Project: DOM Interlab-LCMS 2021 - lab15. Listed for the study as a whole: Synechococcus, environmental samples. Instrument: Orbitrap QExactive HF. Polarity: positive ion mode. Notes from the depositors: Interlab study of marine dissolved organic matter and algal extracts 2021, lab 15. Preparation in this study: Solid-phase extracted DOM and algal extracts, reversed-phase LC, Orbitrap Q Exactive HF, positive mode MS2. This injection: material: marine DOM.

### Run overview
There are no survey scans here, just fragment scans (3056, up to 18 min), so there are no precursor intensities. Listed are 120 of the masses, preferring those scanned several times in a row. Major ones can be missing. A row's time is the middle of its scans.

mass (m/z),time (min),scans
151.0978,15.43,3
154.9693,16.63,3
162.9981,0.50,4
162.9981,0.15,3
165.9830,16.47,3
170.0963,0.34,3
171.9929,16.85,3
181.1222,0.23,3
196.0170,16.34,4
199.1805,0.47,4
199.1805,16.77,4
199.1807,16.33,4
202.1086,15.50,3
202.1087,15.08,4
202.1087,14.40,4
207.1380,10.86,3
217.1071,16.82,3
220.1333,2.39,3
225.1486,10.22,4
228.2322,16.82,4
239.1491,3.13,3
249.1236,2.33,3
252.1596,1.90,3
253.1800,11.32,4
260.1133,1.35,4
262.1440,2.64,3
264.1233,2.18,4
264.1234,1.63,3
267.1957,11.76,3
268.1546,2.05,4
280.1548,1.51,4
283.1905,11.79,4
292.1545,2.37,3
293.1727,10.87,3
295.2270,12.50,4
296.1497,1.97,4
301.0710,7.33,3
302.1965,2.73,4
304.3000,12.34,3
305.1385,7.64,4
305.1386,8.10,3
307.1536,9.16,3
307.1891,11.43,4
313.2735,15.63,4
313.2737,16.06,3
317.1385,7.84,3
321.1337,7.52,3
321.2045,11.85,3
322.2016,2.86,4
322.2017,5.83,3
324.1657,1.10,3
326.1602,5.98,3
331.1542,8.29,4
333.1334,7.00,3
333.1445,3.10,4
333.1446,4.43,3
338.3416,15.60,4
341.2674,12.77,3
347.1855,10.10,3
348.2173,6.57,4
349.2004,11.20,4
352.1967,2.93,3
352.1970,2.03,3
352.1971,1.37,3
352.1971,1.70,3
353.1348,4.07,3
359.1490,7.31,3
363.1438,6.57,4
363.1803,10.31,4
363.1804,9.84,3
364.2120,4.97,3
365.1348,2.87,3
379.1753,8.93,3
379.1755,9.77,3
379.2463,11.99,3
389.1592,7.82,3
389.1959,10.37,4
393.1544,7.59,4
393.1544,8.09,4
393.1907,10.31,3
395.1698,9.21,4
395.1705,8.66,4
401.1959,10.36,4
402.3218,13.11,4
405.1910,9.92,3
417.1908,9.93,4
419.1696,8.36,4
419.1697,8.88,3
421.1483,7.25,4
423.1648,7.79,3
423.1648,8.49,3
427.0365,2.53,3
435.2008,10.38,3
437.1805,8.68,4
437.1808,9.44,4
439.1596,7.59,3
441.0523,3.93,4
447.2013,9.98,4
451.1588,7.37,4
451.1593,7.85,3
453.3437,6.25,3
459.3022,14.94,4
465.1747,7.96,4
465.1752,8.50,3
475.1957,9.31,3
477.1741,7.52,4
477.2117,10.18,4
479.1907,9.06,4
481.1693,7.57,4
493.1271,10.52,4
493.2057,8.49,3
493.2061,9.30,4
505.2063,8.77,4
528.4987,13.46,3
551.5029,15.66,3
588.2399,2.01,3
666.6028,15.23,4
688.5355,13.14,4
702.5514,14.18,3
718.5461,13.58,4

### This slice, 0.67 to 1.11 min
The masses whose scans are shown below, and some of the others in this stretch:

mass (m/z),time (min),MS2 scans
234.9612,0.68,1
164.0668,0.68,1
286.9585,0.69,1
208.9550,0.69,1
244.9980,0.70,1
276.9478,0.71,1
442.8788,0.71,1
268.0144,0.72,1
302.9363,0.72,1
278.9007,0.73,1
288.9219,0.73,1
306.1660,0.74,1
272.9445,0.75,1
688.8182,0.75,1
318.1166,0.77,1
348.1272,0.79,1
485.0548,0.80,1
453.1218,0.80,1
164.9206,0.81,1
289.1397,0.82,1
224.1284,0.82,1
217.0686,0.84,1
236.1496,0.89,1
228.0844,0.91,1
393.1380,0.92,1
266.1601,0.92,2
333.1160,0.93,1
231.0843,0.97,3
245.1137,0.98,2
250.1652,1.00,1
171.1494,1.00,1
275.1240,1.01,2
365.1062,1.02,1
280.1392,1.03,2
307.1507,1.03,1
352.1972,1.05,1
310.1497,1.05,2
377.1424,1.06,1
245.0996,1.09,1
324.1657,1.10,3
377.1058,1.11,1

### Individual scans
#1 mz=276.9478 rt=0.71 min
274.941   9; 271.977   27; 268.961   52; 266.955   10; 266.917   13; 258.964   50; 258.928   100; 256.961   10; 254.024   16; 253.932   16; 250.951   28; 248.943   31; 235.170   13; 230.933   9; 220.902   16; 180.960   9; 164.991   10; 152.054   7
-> Reads as inorganic or metal-containing ion.

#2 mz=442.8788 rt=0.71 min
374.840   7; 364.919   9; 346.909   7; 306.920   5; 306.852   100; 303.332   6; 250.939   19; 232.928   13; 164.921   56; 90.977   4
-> Reads as inorganic or metal-containing ion.

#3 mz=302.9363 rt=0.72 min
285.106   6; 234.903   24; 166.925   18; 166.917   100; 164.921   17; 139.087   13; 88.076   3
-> Reads as inorganic or metal-containing ion.

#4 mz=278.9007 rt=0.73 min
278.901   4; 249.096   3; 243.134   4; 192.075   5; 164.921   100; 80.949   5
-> Reads as inorganic or metal-containing ion.

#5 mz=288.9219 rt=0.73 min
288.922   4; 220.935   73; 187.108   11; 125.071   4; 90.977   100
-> Reads as inorganic or metal-containing ion.

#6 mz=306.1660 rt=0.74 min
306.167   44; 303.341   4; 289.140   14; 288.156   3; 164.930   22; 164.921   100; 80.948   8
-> Best ion formula, uncertain: C12H24N3O6+. This ion alone may not settle the call. Much of the strong signal is not assigned to this ion.

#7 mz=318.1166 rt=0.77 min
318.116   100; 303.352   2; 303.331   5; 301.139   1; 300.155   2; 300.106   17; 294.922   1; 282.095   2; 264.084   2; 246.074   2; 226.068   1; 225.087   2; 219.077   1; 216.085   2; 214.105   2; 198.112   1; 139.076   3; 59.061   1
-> C11H21NNaO8+; most likely C11H21NO8 as [M+Na]+. No structure assigned. This ion alone may not settle the call.
Peak assignments: m/z 318.116 C11H21NNaO8+ precursor | m/z 300.106 C11H19NNaO7+ loss of H2O | m/z 226.068 C8H13NNaO5+ loss of C3H8O3 | m/z 216.085 C7H15NNaO5+ | m/z 214.105 C8H17NNaO4+ | m/z 139.076 C8H11O2+

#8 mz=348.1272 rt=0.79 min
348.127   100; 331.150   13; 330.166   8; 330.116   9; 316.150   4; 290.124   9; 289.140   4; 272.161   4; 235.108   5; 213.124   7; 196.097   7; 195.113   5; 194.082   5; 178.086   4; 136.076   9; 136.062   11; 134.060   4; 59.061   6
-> Fragments with one fitting formula: 136.076 C8H10NO+, 136.062 C5H6N5+, 59.061 C2H7N2+. Possible markers: 136.076 (tyrosine immonium), 136.062 (protonated adenine).

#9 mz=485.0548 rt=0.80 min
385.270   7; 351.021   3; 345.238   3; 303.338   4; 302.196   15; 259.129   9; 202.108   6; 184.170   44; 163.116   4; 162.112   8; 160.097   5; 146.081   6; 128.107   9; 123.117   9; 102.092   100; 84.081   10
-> Fragments with one fitting formula: 160.097 C7H14NO3+, 146.081 C6H12NO3+, 128.107 C7H14NO+, 123.117 C9H15+, 102.092 C5H12NO+, 84.081 C5H10N+.

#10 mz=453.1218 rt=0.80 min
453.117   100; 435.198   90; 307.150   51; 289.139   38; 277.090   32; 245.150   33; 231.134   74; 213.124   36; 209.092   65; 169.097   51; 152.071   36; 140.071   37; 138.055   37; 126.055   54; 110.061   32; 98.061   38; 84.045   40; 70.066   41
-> Losses from the precursor: C6H8O6 to 277.090. Fragments with one fitting formula: 152.071 C8H10NO2+, 140.071 C7H10NO2+, 138.055 C7H8NO2+, 126.055 C6H8NO2+, 110.061 C6H8NO+, 98.061 C5H8NO+, 84.045 C4H6NO+, 70.066 C4H8N+. Possible markers: 84.045 (glutamate or glutamine fragment), 70.066 (proline immonium).

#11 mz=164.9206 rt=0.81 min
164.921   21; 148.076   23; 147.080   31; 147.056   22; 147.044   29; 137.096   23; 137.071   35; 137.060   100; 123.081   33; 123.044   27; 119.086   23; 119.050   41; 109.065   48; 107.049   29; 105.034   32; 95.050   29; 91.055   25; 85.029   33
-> No confident match or formula.

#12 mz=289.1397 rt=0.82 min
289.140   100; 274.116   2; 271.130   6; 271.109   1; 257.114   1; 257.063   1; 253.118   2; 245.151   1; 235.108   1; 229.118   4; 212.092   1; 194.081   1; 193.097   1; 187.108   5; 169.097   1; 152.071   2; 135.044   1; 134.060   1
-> Best ion formula, uncertain: C12H21N2O6+.
Peak assignments: m/z 289.140 C12H21N2O6+ precursor | m/z 274.116 C11H18N2O6+• | m/z 271.130 C12H19N2O5+ loss of H2O | m/z 257.114 C11H17N2O5+ loss of CH4O | m/z 253.118 C12H17N2O4+ loss of 2 H2O | m/z 245.151 C11H21N2O4+ loss of CO2 | m/z 235.108 C12H15N2O3+ loss of 3 H2O | m/z 229.118 C10H17N2O4+ loss of C2H4O2 | m/z 212.092 C10H14NO4+ loss of C2H7NO2 | m/z 194.081 C10H12NO3+ | m/z 193.097 C10H13N2O2+ | m/z 187.108 C8H15N2O3+ | m/z 169.097 C8H13N2O2+ | m/z 152.071 C8H10NO2+ | m/z 135.044 C8H7O2+ | m/z 134.060 C8H8NO+

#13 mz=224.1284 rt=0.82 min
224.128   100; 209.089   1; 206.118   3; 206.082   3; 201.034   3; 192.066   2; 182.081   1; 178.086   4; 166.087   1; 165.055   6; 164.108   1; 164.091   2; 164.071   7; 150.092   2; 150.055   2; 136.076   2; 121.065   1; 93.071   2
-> Composition C12H18NO3+; not identified further.
Peak assignments: m/z 224.128 C12H18NO3+ precursor | m/z 206.118 C12H16NO2+ loss of H2O | m/z 182.081 C9H12NO3+ loss of C3H6 | m/z 178.086 C10H12NO2+ loss of C2H6O | m/z 166.087 C9H12NO2+ loss of C3H6O | m/z 165.055 C9H9O3+ loss of C3H9N | m/z 164.108 C10H14NO+ loss of C2H4O2 | m/z 164.071 C9H10NO2+ loss of C3H8O | m/z 150.092 C9H12NO+ loss of C3H6O2 | m/z 150.055 C8H8NO2+ loss of C4H10O | m/z 136.076 C8H10NO+ loss of C4H8O2 | m/z 121.065 C8H9O+ | m/z 93.071 C7H9+

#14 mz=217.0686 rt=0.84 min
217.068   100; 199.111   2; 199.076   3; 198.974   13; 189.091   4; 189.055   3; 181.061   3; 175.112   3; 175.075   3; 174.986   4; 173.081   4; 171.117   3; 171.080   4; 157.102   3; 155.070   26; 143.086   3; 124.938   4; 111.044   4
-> Best ion formula, uncertain: C7H14NaO6+. This spectrum alone may not be enough to confirm it.

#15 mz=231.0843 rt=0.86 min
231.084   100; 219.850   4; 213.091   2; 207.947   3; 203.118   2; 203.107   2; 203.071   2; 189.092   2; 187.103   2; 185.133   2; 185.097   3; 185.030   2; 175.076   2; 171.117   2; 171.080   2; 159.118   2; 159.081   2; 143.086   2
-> Fragments with one fitting formula: 171.117 C13H15+, 159.118 C12H15+, 143.086 C11H11+.

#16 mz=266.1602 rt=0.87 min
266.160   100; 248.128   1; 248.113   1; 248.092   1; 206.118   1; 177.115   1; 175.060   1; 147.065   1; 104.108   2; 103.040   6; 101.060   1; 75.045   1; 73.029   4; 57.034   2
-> C11H24NO6+; most likely C11H24NO6 as [M]+. No structure assigned. This scan alone may not settle the call.
Ranked candidates for C11H24NO6 [M]+: C[N+](C)(C)CCOC1OC(CO)C(O)C(O)C1O: 0.26 | C[N+](C)(C)CCOCC1OC(O)C(O)C(O)C1O: 0.03 | not listed: 0.71
Peak assignments: m/z 266.160 C11H24NO6+ precursor | m/z 177.115 C11H15NO+• | m/z 147.065 C6H11O4+ | m/z 104.108 C5H14NO+ | m/z 103.040 C4H7O3+ | m/z 101.060 C5H9O2+ | m/z 75.045 C3H7O2+ | m/z 73.029 C3H5O2+ | m/z 57.034 C3H5O+

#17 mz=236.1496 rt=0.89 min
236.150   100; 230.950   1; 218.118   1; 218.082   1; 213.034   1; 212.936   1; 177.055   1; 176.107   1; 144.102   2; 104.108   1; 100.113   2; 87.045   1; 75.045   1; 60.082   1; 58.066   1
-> Best ion formula, uncertain: C10H22NO5+. This spectrum alone may not be enough to confirm it.
Peak assignments: m/z 236.150 C10H22NO5+ precursor | m/z 144.102 C7H14NO2+ loss of C3H8O3 | m/z 104.108 C5H14NO+ | m/z 100.113 C6H14N+ | m/z 87.045 C4H7O2+ | m/z 75.045 C3H7O2+ | m/z 60.082 C3H10N+ | m/z 58.066 C3H8N+

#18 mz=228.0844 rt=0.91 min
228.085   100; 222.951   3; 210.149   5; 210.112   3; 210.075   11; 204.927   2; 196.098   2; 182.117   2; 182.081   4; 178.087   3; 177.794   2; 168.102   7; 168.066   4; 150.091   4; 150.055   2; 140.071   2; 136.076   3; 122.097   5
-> Best ion formula, uncertain: C8H15NNaO5+. This spectrum alone may not be enough to confirm it.

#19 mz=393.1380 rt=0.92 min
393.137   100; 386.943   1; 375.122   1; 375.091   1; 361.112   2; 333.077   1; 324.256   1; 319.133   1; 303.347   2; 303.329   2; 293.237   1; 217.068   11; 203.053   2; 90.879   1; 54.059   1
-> Formula candidates: C21H21N4O2S+, score 0.33.

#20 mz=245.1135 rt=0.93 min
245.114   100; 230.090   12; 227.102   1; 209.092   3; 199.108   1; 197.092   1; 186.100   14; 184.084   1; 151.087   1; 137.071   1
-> [M+H]+ of C10H16N2O5, probably Palythine, COC1=C(NCC(=O)O)CC(O)(CO)CC1=N. Class: Carboxylic acids and derivatives.
Ranked candidates for C10H16N2O5 [M+H]+: Palythine, COC1=C(NCC(=O)O)CC(O)(CO)CC1=N: 0.79 | not listed: 0.21
Peak assignments: m/z 245.114 C10H17N2O5+ precursor | m/z 230.090 C9H14N2O5+• | m/z 227.102 C10H15N2O4+ loss of H2O | m/z 209.092 C10H13N2O3+ loss of 2 H2O | m/z 199.108 C9H15N2O3+ loss of CH2O2 | m/z 197.092 C9H13N2O3+ loss of CH4O2

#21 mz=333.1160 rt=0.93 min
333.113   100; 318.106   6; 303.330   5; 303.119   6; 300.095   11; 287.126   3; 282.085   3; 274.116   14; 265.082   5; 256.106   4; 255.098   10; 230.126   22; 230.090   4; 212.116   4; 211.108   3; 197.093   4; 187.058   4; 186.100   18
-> Losses from the precursor: C6H10O4 to 187.058.

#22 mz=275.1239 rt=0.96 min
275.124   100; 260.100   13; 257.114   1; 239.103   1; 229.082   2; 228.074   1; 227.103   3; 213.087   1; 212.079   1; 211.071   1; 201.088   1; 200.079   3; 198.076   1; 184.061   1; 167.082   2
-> C11H19N2O6+; most likely C11H18N2O6 as [M+H]+. No structure assigned.
Peak assignments: m/z 275.124 C11H19N2O6+ precursor | m/z 260.100 C10H16N2O6+• | m/z 257.114 C11H17N2O5+ loss of H2O | m/z 239.103 C11H15N2O4+ loss of 2 H2O | m/z 229.082 C9H13N2O5+ loss of C2H6O | m/z 227.103 C10H15N2O4+ loss of CH4O2 | m/z 213.087 C9H13N2O4+ loss of C2H6O2 | m/z 201.088 C8H13N2O4+ loss of C3H6O2 | m/z 200.079 C8H12N2O4+• | m/z 198.076 C9H12NO4+ loss of C2H7NO2 | m/z 184.061 C8H10NO4+ loss of C3H9NO2 | m/z 167.082 C8H11N2O2+

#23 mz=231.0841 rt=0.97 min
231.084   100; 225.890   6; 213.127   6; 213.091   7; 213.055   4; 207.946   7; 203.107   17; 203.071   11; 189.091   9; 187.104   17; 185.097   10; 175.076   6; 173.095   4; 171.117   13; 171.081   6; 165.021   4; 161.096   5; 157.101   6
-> Fragments with one fitting formula: 171.117 C13H15+, 157.101 C12H13+.

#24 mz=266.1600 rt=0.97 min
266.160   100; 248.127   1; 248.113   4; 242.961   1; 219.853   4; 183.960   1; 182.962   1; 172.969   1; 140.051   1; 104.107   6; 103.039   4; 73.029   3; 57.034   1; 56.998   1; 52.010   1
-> C11H24NO6+; most likely C11H24NO6 as [M]+. No structure assigned. This scan alone may not settle the call.
Ranked candidates for C11H24NO6 [M]+: C[N+](C)(C)CCOC1OC(CO)C(O)C(O)C1O: 0.29 | C[N+](C)(C)CCOCC1OC(O)C(O)C(O)C1O: 0.03 | not listed: 0.68
Peak assignments: m/z 266.160 C11H24NO6+ precursor | m/z 104.107 C5H14NO+ | m/z 103.039 C4H7O3+ | m/z 73.029 C3H5O2+ | m/z 57.034 C3H5O+ | m/z 56.998 C2HO2+

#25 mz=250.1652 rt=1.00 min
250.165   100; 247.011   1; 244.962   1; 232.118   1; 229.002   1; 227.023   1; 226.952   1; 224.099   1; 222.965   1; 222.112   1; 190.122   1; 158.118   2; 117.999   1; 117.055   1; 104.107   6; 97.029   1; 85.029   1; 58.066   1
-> Losses from the precursor: C6H10O4 to 104.107. Fragments with one fitting formula: 158.118 C8H16NO2+, 117.055 C5H9O3+, 104.107 C5H14NO+, 58.066 C3H8N+. Possible markers: 104.107 (choline). Formula candidates: C11H24NO5+, score 0.22.

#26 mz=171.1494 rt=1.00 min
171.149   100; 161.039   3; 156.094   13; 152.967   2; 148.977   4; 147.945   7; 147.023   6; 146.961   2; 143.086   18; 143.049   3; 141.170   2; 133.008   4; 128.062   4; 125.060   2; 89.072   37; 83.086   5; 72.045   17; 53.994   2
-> Tentatively 3-Cyclohexyl-1,1-dimethylurea, CN(C)C(=O)NC1CCCCC1 (C9H18N2O, [M+H]+).
Ranked candidates for C9H18N2O [M+H]+: 3-Cyclohexyl-1,1-dimethylurea, CN(C)C(=O)NC1CCCCC1: 0.54 | not listed: 0.46
Peak assignments: m/z 171.149 C9H19N2O+ precursor | m/z 89.072 C3H9N2O+ loss of C6H10 | m/z 83.086 C6H11+ loss of C3H8N2O | m/z 72.045 C3H6NO+ loss of C6H13N

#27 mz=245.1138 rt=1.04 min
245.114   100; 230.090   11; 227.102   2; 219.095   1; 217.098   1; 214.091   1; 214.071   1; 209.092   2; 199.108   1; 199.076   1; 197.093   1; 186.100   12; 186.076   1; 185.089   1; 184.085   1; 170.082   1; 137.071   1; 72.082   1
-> [M+H]+ of C10H16N2O5, probably Palythine, COC1=C(NCC(=O)O)CC(O)(CO)CC1=N.
Ranked candidates for C10H16N2O5 [M+H]+: Palythine, COC1=C(NCC(=O)O)CC(O)(CO)CC1=N: 0.76 | not listed: 0.24
Peak assignments: m/z 245.114 C10H17N2O5+ precursor | m/z 230.090 C9H14N2O5+• | m/z 214.071 C9H12NO5+ loss of CH5N | m/z 209.092 C10H13N2O3+ loss of 2 H2O | m/z 199.108 C9H15N2O3+ loss of CH2O2 | m/z 197.093 C9H13N2O3+ loss of CH4O2 | m/z 186.076 C8H12NO4+ loss of C2H5NO | m/z 170.082 C8H12NO3+ from *C1=C(OC)C(=N)CC(O)(CO)C1 | m/z 137.071 C7H9N2O+ | m/z 72.082 C4H10N+

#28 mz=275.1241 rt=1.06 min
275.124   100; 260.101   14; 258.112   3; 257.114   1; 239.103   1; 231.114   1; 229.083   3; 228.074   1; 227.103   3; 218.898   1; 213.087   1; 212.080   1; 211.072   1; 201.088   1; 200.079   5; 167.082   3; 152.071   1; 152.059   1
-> C11H19N2O6+; most likely C11H18N2O6 as [M+H]+. No structure assigned.
Peak assignments: m/z 275.124 C11H19N2O6+ precursor | m/z 260.101 C10H16N2O6+• | m/z 257.114 C11H17N2O5+ loss of H2O | m/z 239.103 C11H15N2O4+ loss of 2 H2O | m/z 229.083 C9H13N2O5+ loss of C2H6O | m/z 227.103 C10H15N2O4+ loss of CH4O2 | m/z 213.087 C9H13N2O4+ loss of C2H6O2 | m/z 211.072 C9H11N2O4+ | m/z 201.088 C8H13N2O4+ loss of C3H6O2 | m/z 200.079 C8H12N2O4+• | m/z 167.082 C8H11N2O2+ | m/z 152.071 C8H10NO2+

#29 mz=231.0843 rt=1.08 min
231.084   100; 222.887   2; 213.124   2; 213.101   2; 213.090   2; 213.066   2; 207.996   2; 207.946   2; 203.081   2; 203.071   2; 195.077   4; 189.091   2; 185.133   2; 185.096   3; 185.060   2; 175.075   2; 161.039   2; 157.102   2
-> Best ion formula, uncertain: C8H16NaO6+. This spectrum alone may not be enough to confirm it.

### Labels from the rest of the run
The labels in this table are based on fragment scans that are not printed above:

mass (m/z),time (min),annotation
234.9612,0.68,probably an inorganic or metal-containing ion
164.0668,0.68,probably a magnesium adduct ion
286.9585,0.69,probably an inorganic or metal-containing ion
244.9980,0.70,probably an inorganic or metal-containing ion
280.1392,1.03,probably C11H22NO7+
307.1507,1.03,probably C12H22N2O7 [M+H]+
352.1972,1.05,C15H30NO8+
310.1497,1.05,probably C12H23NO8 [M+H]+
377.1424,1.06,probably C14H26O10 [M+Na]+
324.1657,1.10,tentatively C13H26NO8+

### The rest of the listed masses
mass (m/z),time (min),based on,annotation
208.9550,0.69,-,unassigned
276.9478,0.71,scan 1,probably an inorganic or metal-containing ion
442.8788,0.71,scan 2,probably an inorganic or metal-containing ion
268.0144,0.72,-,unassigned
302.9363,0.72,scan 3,probably an inorganic or metal-containing ion
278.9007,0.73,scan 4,probably an inorganic or metal-containing ion
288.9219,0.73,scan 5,probably an inorganic or metal-containing ion
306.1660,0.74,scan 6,tentatively C12H24N3O6+ (the spectrum may be mixed)
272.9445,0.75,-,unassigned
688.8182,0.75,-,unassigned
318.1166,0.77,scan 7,probably C11H21NO8 [M+Na]+
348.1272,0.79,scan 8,unassigned
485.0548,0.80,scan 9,unassigned
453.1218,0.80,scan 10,unassigned
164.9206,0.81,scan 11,unassigned
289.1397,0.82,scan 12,tentatively C12H21N2O6+
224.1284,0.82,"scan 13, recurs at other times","C12H18NO3+ (perhaps background, or a peak's tail)"
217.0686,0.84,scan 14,tentatively C7H14NaO6+
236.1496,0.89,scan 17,tentatively C10H22NO5+
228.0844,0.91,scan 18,tentatively C8H15NNaO5+
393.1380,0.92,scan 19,unassigned
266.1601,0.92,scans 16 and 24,probably C11H24NO6 [M]+
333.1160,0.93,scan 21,unassigned
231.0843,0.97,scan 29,tentatively C8H16NaO6+
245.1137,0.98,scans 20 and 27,"likely Palythine, C10H16N2O5 [M+H]+"
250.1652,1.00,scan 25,unassigned
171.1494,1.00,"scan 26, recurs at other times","tentatively 3-Cyclohexyl-1,1-dimethylurea, C9H18N2O [M+H]+ (perhaps background, or a peak's tail)"
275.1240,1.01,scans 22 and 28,probably C11H18N2O6 [M+H]+
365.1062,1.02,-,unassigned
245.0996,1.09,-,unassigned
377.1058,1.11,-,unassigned